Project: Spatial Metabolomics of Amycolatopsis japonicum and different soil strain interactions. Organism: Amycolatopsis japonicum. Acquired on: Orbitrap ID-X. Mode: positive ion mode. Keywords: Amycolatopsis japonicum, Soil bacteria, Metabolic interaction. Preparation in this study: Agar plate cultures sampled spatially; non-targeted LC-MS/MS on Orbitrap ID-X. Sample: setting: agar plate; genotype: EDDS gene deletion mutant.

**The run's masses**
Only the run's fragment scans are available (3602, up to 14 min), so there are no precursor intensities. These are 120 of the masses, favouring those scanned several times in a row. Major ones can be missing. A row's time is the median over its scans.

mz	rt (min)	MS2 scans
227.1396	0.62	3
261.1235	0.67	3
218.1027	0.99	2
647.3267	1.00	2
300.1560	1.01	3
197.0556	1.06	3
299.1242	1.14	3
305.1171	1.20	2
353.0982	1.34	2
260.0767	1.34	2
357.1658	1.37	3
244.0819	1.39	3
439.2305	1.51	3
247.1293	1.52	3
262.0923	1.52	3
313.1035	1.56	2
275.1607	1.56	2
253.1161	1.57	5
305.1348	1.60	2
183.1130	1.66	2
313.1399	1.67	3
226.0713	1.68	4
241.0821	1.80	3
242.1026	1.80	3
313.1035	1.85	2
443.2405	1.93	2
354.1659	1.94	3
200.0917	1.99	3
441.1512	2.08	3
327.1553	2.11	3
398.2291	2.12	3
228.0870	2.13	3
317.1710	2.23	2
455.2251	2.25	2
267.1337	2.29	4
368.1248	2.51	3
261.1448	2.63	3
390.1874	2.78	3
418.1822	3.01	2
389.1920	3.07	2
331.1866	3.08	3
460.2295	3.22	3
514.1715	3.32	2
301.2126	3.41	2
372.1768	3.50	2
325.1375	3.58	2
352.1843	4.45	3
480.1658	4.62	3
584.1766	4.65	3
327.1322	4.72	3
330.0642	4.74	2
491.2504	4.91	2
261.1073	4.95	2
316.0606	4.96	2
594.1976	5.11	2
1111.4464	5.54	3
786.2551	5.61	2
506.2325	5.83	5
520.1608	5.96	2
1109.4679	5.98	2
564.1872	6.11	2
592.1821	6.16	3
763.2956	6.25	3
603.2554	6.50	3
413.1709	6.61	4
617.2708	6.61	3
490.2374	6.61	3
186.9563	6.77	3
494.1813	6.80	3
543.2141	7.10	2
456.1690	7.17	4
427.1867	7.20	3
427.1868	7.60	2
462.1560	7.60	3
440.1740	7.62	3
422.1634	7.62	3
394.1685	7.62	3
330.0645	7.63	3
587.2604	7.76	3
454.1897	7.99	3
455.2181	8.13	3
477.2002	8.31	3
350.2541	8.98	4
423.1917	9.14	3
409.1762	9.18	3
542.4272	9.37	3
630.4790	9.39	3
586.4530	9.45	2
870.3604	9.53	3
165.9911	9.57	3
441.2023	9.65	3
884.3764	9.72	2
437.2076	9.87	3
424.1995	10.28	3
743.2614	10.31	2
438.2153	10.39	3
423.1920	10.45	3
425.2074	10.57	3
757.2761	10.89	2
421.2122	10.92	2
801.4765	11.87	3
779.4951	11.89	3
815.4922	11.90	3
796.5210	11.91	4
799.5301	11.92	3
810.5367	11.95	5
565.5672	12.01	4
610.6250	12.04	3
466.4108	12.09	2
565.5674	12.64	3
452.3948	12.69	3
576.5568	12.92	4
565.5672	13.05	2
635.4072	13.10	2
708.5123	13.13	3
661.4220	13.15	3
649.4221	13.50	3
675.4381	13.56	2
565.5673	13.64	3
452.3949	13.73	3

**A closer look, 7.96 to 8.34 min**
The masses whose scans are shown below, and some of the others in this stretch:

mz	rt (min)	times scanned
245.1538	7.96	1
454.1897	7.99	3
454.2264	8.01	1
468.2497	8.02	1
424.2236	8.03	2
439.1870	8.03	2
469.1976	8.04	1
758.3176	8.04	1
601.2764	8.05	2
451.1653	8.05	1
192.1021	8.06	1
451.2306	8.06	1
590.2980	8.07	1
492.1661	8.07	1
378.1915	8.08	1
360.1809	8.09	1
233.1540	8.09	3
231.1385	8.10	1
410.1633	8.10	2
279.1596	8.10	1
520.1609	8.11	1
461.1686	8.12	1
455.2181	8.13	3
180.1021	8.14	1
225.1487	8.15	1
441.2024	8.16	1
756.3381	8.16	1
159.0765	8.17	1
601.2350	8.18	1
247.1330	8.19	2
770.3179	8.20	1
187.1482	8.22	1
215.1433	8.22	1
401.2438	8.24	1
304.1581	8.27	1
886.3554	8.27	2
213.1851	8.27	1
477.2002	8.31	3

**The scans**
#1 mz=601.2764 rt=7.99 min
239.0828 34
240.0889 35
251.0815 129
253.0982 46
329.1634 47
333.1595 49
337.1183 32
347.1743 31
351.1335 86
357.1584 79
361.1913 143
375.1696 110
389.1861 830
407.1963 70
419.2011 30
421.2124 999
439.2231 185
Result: Ion C31H41N2O10+, likely [M+H]+ of C31H40N2O10; structure open. (p = 0.85). Likely class: Diazanaphthalenes.
Fragment ions: 251.0815 C15H11N2O2+; 333.1595 C21H21N2O2+; 351.1335 C20H19N2O4+; 361.1913 C23H25N2O2+; 375.1696 C23H23N2O3+; 389.1861 C24H25N2O3+; 407.1963 C24H27N2O4+; 421.2124 C25H29N2O4+; 439.2231 C25H31N2O5+

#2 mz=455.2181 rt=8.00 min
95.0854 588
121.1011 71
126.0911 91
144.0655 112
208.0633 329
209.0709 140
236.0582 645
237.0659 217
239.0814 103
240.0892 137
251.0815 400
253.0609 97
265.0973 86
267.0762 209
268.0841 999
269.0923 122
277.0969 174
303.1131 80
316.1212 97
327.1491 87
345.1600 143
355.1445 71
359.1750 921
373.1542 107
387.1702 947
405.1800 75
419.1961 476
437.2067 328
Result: [M+H]+ of C25H30N2O6; a weak lead is Streptophenazine J, COC(=O)c1cccc2nc3c(C(O)C(CCCC(C)C(C)O)C(=O)OC)cccc3nc12 or something close to it. (p = 0.51). Likely class: Diazanaphthalenes.
Fragment ions: 95.0854 C7H11+; 121.1011 C9H13+; 126.0911 C7H12NO+; 144.0655 C6H10NO3+; 208.0633 C13H8N2O+•; 209.0709 C13H9N2O+; 236.0582 C14H8N2O2+•; 237.0659 C14H9N2O2+; 239.0814 C14H11N2O2+; 240.0892 C14H12N2O2+•; 251.0815 C15H11N2O2+; 253.0609 C14H9N2O3+; 265.0973 C16H13N2O2+; 267.0762 C15H11N2O3+; 268.0841 C15H12N2O3+•; 269.0923 C15H13N2O3+; 277.0969 C17H13N2O2+; 327.1491 C22H19N2O+; 345.1600 C22H21N2O2+; 355.1445 C23H19N2O2+; 359.1750 C23H23N2O2+; 373.1542 C23H21N2O3+; 387.1702 C24H23N2O3+; 405.1800 C24H25N2O4+; 419.1961 C25H27N2O4+ loss of 2 H2O; 437.2067 C25H29N2O5+ loss of H2O

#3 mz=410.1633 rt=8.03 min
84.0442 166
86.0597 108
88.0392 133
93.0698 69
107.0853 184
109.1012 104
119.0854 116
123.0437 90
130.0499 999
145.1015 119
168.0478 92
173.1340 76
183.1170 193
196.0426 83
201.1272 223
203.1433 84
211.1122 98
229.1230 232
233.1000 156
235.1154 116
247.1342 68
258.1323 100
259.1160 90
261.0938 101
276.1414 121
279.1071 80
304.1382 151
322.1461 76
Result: Ion C20H28NO6S+, likely [M+H]+ of C20H27NO6S; structure open. (p = 0.76). Likely class: Carboxylic acids and derivatives.
Fragment ions: 84.0442 C4H6NO+; 86.0597 C4H8NO+; 88.0392 C3H6NO2+; 93.0698 C7H9+; 107.0853 C8H11+; 109.1012 C8H13+; 119.0854 C9H11+; 123.0437 C7H7O2+; 130.0499 C5H8NO3+; 145.1015 C11H13+; 168.0478 C8H10NOS+; 183.1170 C14H15+; 196.0426 C9H10NO2S+; 201.1272 C14H17O+; 203.1433 C14H19O+; 211.1122 C15H15O+; 229.1230 C15H17O2+; 233.1000 C14H17OS+; 235.1154 C14H19OS+; 259.1160 C16H19OS+; 261.0938 C15H17O2S+; 276.1414 C16H22NOS+; 322.1461 C17H24NO3S+ loss of C3H4O3

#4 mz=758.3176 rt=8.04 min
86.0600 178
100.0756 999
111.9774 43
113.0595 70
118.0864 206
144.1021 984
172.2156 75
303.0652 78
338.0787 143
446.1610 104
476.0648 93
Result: Candidate ion formulas, none certain: C42H48NO12+, score 0.60. If right, neutral C42H47NO12, [M+H]+. Under C42H48NO12+: fragment formulas: 446.1610 C26H24NO6+, 303.0652 C19H11O4+, 144.1021 C7H14NO2+, 118.0864 C5H12NO2+, 113.0595 C6H9O2+, 100.0756 C5H10NO+, 86.0600 C4H8NO+. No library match.

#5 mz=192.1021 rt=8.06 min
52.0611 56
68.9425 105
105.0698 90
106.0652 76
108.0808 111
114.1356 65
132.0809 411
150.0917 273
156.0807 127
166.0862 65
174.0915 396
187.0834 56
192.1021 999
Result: Ion formula C11H14NO2+; adduct and structure open. (p = 0.99).
Fragment ions: 105.0698 C8H9+ loss of C3H5NO2; 106.0652 C7H8N+ loss of C4H6O2; 108.0808 C7H10N+ loss of C4H4O2; 132.0809 C9H10N+ loss of C2H4O2; 150.0917 C9H12NO+ loss of C2H2O; 156.0807 C11H10N+ loss of 2 H2O; 166.0862 C9H12NO2+ loss of C2H2; 174.0915 C11H12NO+ loss of H2O; 192.1021 C11H14NO2+ precursor

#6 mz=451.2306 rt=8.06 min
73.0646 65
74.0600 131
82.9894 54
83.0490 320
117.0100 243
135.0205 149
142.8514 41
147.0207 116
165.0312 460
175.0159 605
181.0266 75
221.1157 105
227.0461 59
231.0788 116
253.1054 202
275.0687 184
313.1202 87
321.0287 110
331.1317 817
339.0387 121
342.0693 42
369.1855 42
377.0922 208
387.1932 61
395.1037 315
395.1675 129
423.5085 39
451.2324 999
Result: Precursor loses C4H8 to 395.1675. Low-mass fragments fit 83.0490 C5H7O+, 74.0600 C3H8NO+, 73.0646 C4H9O+. No confident formula. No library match.

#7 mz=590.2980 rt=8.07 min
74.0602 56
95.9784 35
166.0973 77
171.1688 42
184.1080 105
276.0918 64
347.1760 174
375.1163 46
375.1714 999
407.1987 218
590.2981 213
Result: Low-mass fragments fit 166.0973 C8H12N3O+, 74.0602 C3H8NO+. Candidate ion formulas, none certain: C32H40N5O6+, score 0.09. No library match.

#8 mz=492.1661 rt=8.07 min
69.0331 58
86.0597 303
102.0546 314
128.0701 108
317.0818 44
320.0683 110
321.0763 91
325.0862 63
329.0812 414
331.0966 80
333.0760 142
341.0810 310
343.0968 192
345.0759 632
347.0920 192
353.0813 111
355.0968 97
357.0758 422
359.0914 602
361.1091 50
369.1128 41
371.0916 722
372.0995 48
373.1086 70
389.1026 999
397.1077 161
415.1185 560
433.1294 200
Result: Ion C27H26NO8+, likely [M+H]+ of C27H25NO8; structure open. (p = 0.83).
Fragment ions: 69.0331 C4H5O+; 86.0597 C4H8NO+; 102.0546 C4H8NO2+; 128.0701 C6H10NO2+; 317.0818 C20H13O4+; 320.0683 C19H12O5+•; 321.0763 C19H13O5+; 325.0862 C22H13O3+; 329.0812 C21H13O4+; 331.0966 C21H15O4+; 333.0760 C20H13O5+; 341.0810 C22H13O4+; 343.0968 C22H15O4+; 345.0759 C21H13O5+; 347.0920 C21H15O5+; 355.0968 C23H15O4+; 357.0758 C22H13O5+; 359.0914 C22H15O5+; 369.1128 C24H17O4+; 371.0916 C23H15O5+; 389.1026 C23H17O6+; 397.1077 C25H17O5+; 415.1185 C25H19O6+ loss of C2H7NO2; 433.1294 C25H21O7+ loss of C2H5NO
Chance of each structure for C27H25NO8 [M+H]+: 38% N-acetyl-N-demethylmayamycin, CC(=O)NC1CC(c2c(O)c3c(c4c(O)cc(C)cc24)C(=O)c2cccc(O)c2C3=O)OC(C)C1O; 3% CC(=O)OC1C(N)CC(c2c(O)c3c(c4c(O)cc(C)cc24)C(=O)c2cccc(O)c2C3=O)OC1C (in silico); 59% other

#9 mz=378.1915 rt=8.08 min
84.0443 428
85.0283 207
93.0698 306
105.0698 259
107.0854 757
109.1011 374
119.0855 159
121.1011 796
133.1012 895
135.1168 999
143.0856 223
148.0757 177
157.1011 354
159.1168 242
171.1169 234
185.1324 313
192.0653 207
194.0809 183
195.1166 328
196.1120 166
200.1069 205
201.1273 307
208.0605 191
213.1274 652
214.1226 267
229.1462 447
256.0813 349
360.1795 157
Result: Ion formula C20H28NO6+; adduct and structure open. (p = 1.00).
Fragment ions: 84.0443 C4H6NO+; 85.0283 C4H5O2+; 93.0698 C7H9+; 105.0698 C8H9+; 107.0854 C8H11+; 109.1011 C8H13+; 119.0855 C9H11+; 121.1011 C9H13+; 133.1012 C10H13+; 135.1168 C10H15+; 143.0856 C11H11+; 148.0757 C9H10NO+; 157.1011 C12H13+; 159.1168 C12H15+; 171.1169 C13H15+; 185.1324 C14H17+; 192.0653 C10H10NO3+; 194.0809 C10H12NO3+; 195.1166 C15H15+; 196.1120 C14H14N+; 200.1069 C13H14NO+; 201.1273 C14H17O+; 208.0605 C10H10NO4+; 213.1274 C15H17O+; 214.1226 C14H16NO+; 229.1462 C15H19NO+•; 256.0813 C11H14NO6+; 360.1795 C20H26NO5+ loss of H2O

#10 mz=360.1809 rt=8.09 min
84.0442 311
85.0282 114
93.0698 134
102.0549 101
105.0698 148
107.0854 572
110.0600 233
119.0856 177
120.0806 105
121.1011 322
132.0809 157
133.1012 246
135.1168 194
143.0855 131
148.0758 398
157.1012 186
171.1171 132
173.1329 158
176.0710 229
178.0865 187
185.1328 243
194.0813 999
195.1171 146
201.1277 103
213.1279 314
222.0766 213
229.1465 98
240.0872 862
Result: Ion formula C20H26NO5+; adduct and structure open. (p = 0.98).
Fragment ions: 84.0442 C4H6NO+; 85.0282 C4H5O2+; 93.0698 C7H9+; 102.0549 C4H8NO2+; 105.0698 C8H9+; 107.0854 C8H11+; 110.0600 C6H8NO+; 119.0856 C9H11+; 120.0806 C8H10N+; 121.1011 C9H13+; 132.0809 C9H10N+; 133.1012 C10H13+; 135.1168 C10H15+; 143.0855 C11H11+; 148.0758 C9H10NO+; 157.1012 C12H13+; 171.1171 C13H15+; 173.1329 C13H17+; 176.0710 C10H10NO2+; 178.0865 C10H12NO2+; 185.1328 C14H17+; 194.0813 C10H12NO3+; 195.1171 C15H15+; 201.1277 C14H17O+; 213.1279 C15H17O+; 222.0766 C11H12NO4+; 240.0872 C11H14NO5+

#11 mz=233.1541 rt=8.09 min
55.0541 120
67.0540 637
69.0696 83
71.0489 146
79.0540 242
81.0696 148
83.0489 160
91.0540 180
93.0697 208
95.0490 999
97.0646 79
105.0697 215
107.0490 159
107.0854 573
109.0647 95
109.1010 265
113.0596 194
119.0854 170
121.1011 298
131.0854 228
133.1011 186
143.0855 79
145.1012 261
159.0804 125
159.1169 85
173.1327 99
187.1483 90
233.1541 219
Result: Ion formula C15H21O2+; adduct and structure open. (p = 1.00).
Fragment ions: 55.0541 C4H7+; 67.0540 C5H7+; 69.0696 C5H9+; 71.0489 C4H7O+; 79.0540 C6H7+; 81.0696 C6H9+; 83.0489 C5H7O+; 91.0540 C7H7+; 93.0697 C7H9+; 95.0490 C6H7O+; 97.0646 C6H9O+; 105.0697 C8H9+; 107.0490 C7H7O+; 107.0854 C8H11+; 109.0647 C7H9O+; 109.1010 C8H13+; 113.0596 C6H9O2+; 119.0854 C9H11+; 121.1011 C9H13+; 131.0854 C10H11+; 133.1011 C10H13+; 143.0855 C11H11+ loss of C4H10O2; 145.1012 C11H13+ loss of C4H8O2; 159.0804 C11H11O+ loss of C4H10O; 159.1169 C12H15+ loss of C3H6O2; 173.1327 C13H17+ loss of C2H4O2; 187.1483 C14H19+ loss of CH2O2; 233.1541 C15H21O2+ precursor

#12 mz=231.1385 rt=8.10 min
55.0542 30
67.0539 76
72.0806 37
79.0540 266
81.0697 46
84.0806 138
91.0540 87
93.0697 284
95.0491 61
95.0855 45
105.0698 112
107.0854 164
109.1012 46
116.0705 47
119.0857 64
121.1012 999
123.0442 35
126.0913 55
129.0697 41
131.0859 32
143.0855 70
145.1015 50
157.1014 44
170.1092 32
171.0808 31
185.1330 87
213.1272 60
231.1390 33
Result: Level 4: C15H19O2+.
Fragment ions: 67.0539 C5H7+; 79.0540 C6H7+; 81.0697 C6H9+; 91.0540 C7H7+; 93.0697 C7H9+; 95.0491 C6H7O+; 95.0855 C7H11+; 105.0698 C8H9+; 107.0854 C8H11+; 109.1012 C8H13+; 119.0857 C9H11+; 121.1012 C9H13+; 129.0697 C10H9+; 143.0855 C11H11+ loss of C4H8O2; 145.1015 C11H13+ loss of C4H6O2; 157.1014 C12H13+ loss of C3H6O2; 185.1330 C14H17+ loss of CH2O2; 213.1272 C15H17O+ loss of H2O; 231.1390 C15H19O2+ precursor

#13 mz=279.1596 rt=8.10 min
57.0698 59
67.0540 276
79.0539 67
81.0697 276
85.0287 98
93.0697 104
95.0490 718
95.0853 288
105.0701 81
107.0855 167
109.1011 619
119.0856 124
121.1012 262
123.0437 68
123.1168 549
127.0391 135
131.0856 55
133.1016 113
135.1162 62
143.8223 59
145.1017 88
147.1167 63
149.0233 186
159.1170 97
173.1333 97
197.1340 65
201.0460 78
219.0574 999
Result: Ion C16H23O4+, likely [M+H]+ of C16H22O4; structure open. (p = 0.84).
Fragment ions: 57.0698 C4H9+; 67.0540 C5H7+; 79.0539 C6H7+; 81.0697 C6H9+; 85.0287 C4H5O2+; 93.0697 C7H9+; 95.0490 C6H7O+; 95.0853 C7H11+; 105.0701 C8H9+; 107.0855 C8H11+; 109.1011 C8H13+; 119.0856 C9H11+; 121.1012 C9H13+; 123.0437 C7H7O2+; 123.1168 C9H15+; 127.0391 C6H7O3+; 131.0856 C10H11+; 133.1016 C10H13+; 135.1162 C10H15+; 145.1017 C11H13+; 147.1167 C11H15+; 149.0233 C8H5O3+; 159.1170 C12H15+; 173.1333 C13H17+

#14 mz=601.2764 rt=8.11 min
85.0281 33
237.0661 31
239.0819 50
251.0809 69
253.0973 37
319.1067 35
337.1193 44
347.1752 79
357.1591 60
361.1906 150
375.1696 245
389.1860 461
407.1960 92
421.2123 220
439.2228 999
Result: Ion C31H41N2O10+, likely [M+H]+ of C31H40N2O10; structure open. (p = 0.86). Likely class: Diazanaphthalenes.
Fragment ions: 239.0819 C14H11N2O2+; 251.0809 C15H11N2O2+; 337.1193 C19H17N2O4+; 347.1752 C22H23N2O2+; 361.1906 C23H25N2O2+; 375.1696 C23H23N2O3+; 389.1860 C24H25N2O3+; 407.1960 C24H27N2O4+; 421.2123 C25H29N2O4+; 439.2228 C25H31N2O5+

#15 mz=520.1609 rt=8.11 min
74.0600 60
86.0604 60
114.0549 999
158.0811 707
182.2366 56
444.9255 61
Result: Candidate ion formulas, none certain: C28H26NO9+, score 0.78. Under C28H26NO9+: assigned ions: 158.0811 C7H12NO3+, 114.0549 C5H8NO2+, 86.0604 C4H8NO+, 74.0600 C3H8NO+. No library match.

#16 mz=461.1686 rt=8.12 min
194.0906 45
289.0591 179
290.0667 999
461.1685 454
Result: Ion C24H26N2NaO6+, likely [M+Na]+ of C24H26N2O6; structure open. (p = 0.90). Likely class: Diazanaphthalenes. This ion alone may not settle the call.
Fragment ions: 289.0591 C15H10N2NaO3+; 290.0667 C14H12NO6+; 461.1685 C24H26N2NaO6+ precursor

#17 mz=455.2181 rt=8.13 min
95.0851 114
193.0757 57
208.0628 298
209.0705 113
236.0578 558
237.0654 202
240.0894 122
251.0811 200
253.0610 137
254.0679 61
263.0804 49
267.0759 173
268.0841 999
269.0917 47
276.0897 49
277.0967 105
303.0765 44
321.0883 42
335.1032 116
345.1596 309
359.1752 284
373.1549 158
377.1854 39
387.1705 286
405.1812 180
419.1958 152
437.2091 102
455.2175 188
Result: [M+H]+ of C25H30N2O6; a weak lead is Streptophenazine J, COC(=O)c1cccc2nc3c(C(O)C(CCCC(C)C(C)O)C(=O)OC)cccc3nc12 or something close to it. (p = 0.51). Likely class: Diazanaphthalenes.
Fragment ions: 95.0851 C7H11+; 193.0757 C13H9N2+; 208.0628 C13H8N2O+•; 209.0705 C13H9N2O+; 236.0578 C14H8N2O2+•; 237.0654 C14H9N2O2+; 240.0894 C14H12N2O2+•; 251.0811 C15H11N2O2+; 253.0610 C14H9N2O3+; 267.0759 C15H11N2O3+; 268.0841 C15H12N2O3+•; 269.0917 C15H13N2O3+; 277.0967 C17H13N2O2+; 345.1596 C22H21N2O2+; 359.1752 C23H23N2O2+; 373.1549 C23H21N2O3+; 387.1705 C24H23N2O3+; 405.1812 C24H25N2O4+; 419.1958 C25H27N2O4+ loss of 2 H2O; 455.2175 C25H31N2O6+ precursor

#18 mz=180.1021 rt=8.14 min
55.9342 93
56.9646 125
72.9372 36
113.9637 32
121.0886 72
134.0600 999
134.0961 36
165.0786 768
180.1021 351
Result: Ion C10H14NO2+, likely [M+H]+ of C10H13NO2; structure open. (p = 0.99).
Fragment ions: 134.0600 C8H8NO+ loss of C2H6O; 165.0786 C9H11NO2+•; 180.1021 C10H14NO2+ precursor
Chance of each structure for C10H13NO2 [M+H]+: 49% Ethyl 2-(methylamino)benzoate, CCOC(=O)c1ccccc1NC; 12% 2,5-dimethyl-4-(methylamino)benzoic acid, CNc1cc(C)c(C(=O)O)cc1C; 7% methyl 4-(dimethylamino)benzoate, COC(=O)c1ccc(N(C)C)cc1; 32% other

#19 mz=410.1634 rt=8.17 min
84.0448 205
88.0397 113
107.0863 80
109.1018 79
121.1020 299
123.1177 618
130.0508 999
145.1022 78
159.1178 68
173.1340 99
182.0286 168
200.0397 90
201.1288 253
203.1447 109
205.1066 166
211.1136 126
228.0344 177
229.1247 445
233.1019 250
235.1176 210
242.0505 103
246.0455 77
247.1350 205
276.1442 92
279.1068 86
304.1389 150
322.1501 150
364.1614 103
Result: Ion formula probably C20H28NO6S+. (p = 0.79). Likely class: Carboxylic acids and derivatives.
Fragment ions: 84.0448 C4H6NO+; 88.0397 C3H6NO2+; 107.0863 C8H11+; 109.1018 C8H13+; 121.1020 C9H13+; 123.1177 C9H15+; 130.0508 C5H8NO3+; 159.1178 C12H15+; 205.1066 C9H17O5+; 229.1247 C12H21O2S+; 233.1019 C10H17O6+; 235.1176 C10H19O6+; 247.1350 C18H17N+•; 276.1442 C12H22NO6+

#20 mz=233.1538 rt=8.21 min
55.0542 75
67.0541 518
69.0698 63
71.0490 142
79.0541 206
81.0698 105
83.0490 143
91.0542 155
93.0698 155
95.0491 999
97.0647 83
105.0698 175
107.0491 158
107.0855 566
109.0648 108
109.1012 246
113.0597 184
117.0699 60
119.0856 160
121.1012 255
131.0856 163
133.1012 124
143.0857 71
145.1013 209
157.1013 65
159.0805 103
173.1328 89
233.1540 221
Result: Ion formula C15H21O2+; adduct and structure open. (p = 1.00).
Fragment ions: 55.0542 C4H7+; 67.0541 C5H7+; 69.0698 C5H9+; 71.0490 C4H7O+; 79.0541 C6H7+; 81.0698 C6H9+; 83.0490 C5H7O+; 91.0542 C7H7+; 93.0698 C7H9+; 95.0491 C6H7O+; 97.0647 C6H9O+; 105.0698 C8H9+; 107.0491 C7H7O+; 107.0855 C8H11+; 109.0648 C7H9O+; 109.1012 C8H13+; 113.0597 C6H9O2+; 117.0699 C9H9+; 119.0856 C9H11+; 121.1012 C9H13+; 131.0856 C10H11+; 133.1012 C10H13+; 143.0857 C11H11+ loss of C4H10O2; 145.1013 C11H13+ loss of C4H8O2; 157.1013 C12H13+ loss of C3H8O2; 159.0805 C11H11O+ loss of C4H10O; 173.1328 C13H17+ loss of C2H4O2; 233.1540 C15H21O2+ precursor

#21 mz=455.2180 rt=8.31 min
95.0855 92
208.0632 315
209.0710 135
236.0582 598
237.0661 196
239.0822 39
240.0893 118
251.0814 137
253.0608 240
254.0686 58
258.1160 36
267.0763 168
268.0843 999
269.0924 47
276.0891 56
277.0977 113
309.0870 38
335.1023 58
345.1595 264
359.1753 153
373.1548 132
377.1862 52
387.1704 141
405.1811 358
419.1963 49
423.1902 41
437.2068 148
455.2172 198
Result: [M+H]+ of C25H30N2O6; a weak lead is Streptophenazine J, COC(=O)c1cccc2nc3c(C(O)C(CCCC(C)C(C)O)C(=O)OC)cccc3nc12 or something close to it. (p = 0.51). Likely class: Diazanaphthalenes.
Fragment ions: 95.0855 C7H11+; 208.0632 C13H8N2O+•; 209.0710 C13H9N2O+; 236.0582 C14H8N2O2+•; 237.0661 C14H9N2O2+; 240.0893 C14H12N2O2+•; 251.0814 C15H11N2O2+; 253.0608 C14H9N2O3+; 267.0763 C15H11N2O3+; 268.0843 C15H12N2O3+•; 269.0924 C15H13N2O3+; 277.0977 C17H13N2O2+; 345.1595 C22H21N2O2+; 359.1753 C23H23N2O2+; 373.1548 C23H21N2O3+; 377.1862 C23H25N2O3+ loss of C2H6O3; 387.1704 C24H23N2O3+; 405.1811 C24H25N2O4+; 419.1963 C25H27N2O4+ loss of 2 H2O; 423.1902 C24H27N2O5+ loss of CH4O; 437.2068 C25H29N2O5+ loss of H2O; 455.2172 C25H31N2O6+ precursor

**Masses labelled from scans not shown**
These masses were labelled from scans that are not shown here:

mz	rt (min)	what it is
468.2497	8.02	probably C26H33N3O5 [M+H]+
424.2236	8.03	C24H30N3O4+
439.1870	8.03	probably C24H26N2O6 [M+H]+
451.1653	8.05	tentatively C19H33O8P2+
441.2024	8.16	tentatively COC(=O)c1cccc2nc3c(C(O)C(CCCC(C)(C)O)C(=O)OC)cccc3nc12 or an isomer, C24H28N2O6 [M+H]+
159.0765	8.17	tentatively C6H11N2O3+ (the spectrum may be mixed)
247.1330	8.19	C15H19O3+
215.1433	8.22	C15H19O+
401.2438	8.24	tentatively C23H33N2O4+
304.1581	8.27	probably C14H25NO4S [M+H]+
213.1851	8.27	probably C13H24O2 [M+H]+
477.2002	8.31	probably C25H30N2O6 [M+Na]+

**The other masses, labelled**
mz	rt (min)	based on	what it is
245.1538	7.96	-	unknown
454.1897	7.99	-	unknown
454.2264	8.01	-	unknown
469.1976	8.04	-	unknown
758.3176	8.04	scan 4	unknown
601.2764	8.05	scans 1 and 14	probably C31H40N2O10 [M+H]+
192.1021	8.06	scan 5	C11H14NO2+
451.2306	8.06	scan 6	unknown
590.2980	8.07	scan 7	unknown
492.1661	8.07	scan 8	probably C27H25NO8 [M+H]+
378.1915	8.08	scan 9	C20H28NO6+
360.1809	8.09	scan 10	C20H26NO5+
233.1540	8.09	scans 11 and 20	C15H21O2+
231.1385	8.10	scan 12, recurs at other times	C15H19O2+ (perhaps background, or a peak's tail)
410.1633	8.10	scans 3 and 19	probably C20H27NO6S [M+H]+
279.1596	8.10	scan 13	probably C16H22O4 [M+H]+
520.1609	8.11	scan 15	unknown
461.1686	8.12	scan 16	probably C24H26N2O6 [M+Na]+
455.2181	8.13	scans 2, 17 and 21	tentatively Streptophenazine J or an isomer, C25H30N2O6 [M+H]+
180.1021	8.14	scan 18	probably C10H13NO2 [M+H]+
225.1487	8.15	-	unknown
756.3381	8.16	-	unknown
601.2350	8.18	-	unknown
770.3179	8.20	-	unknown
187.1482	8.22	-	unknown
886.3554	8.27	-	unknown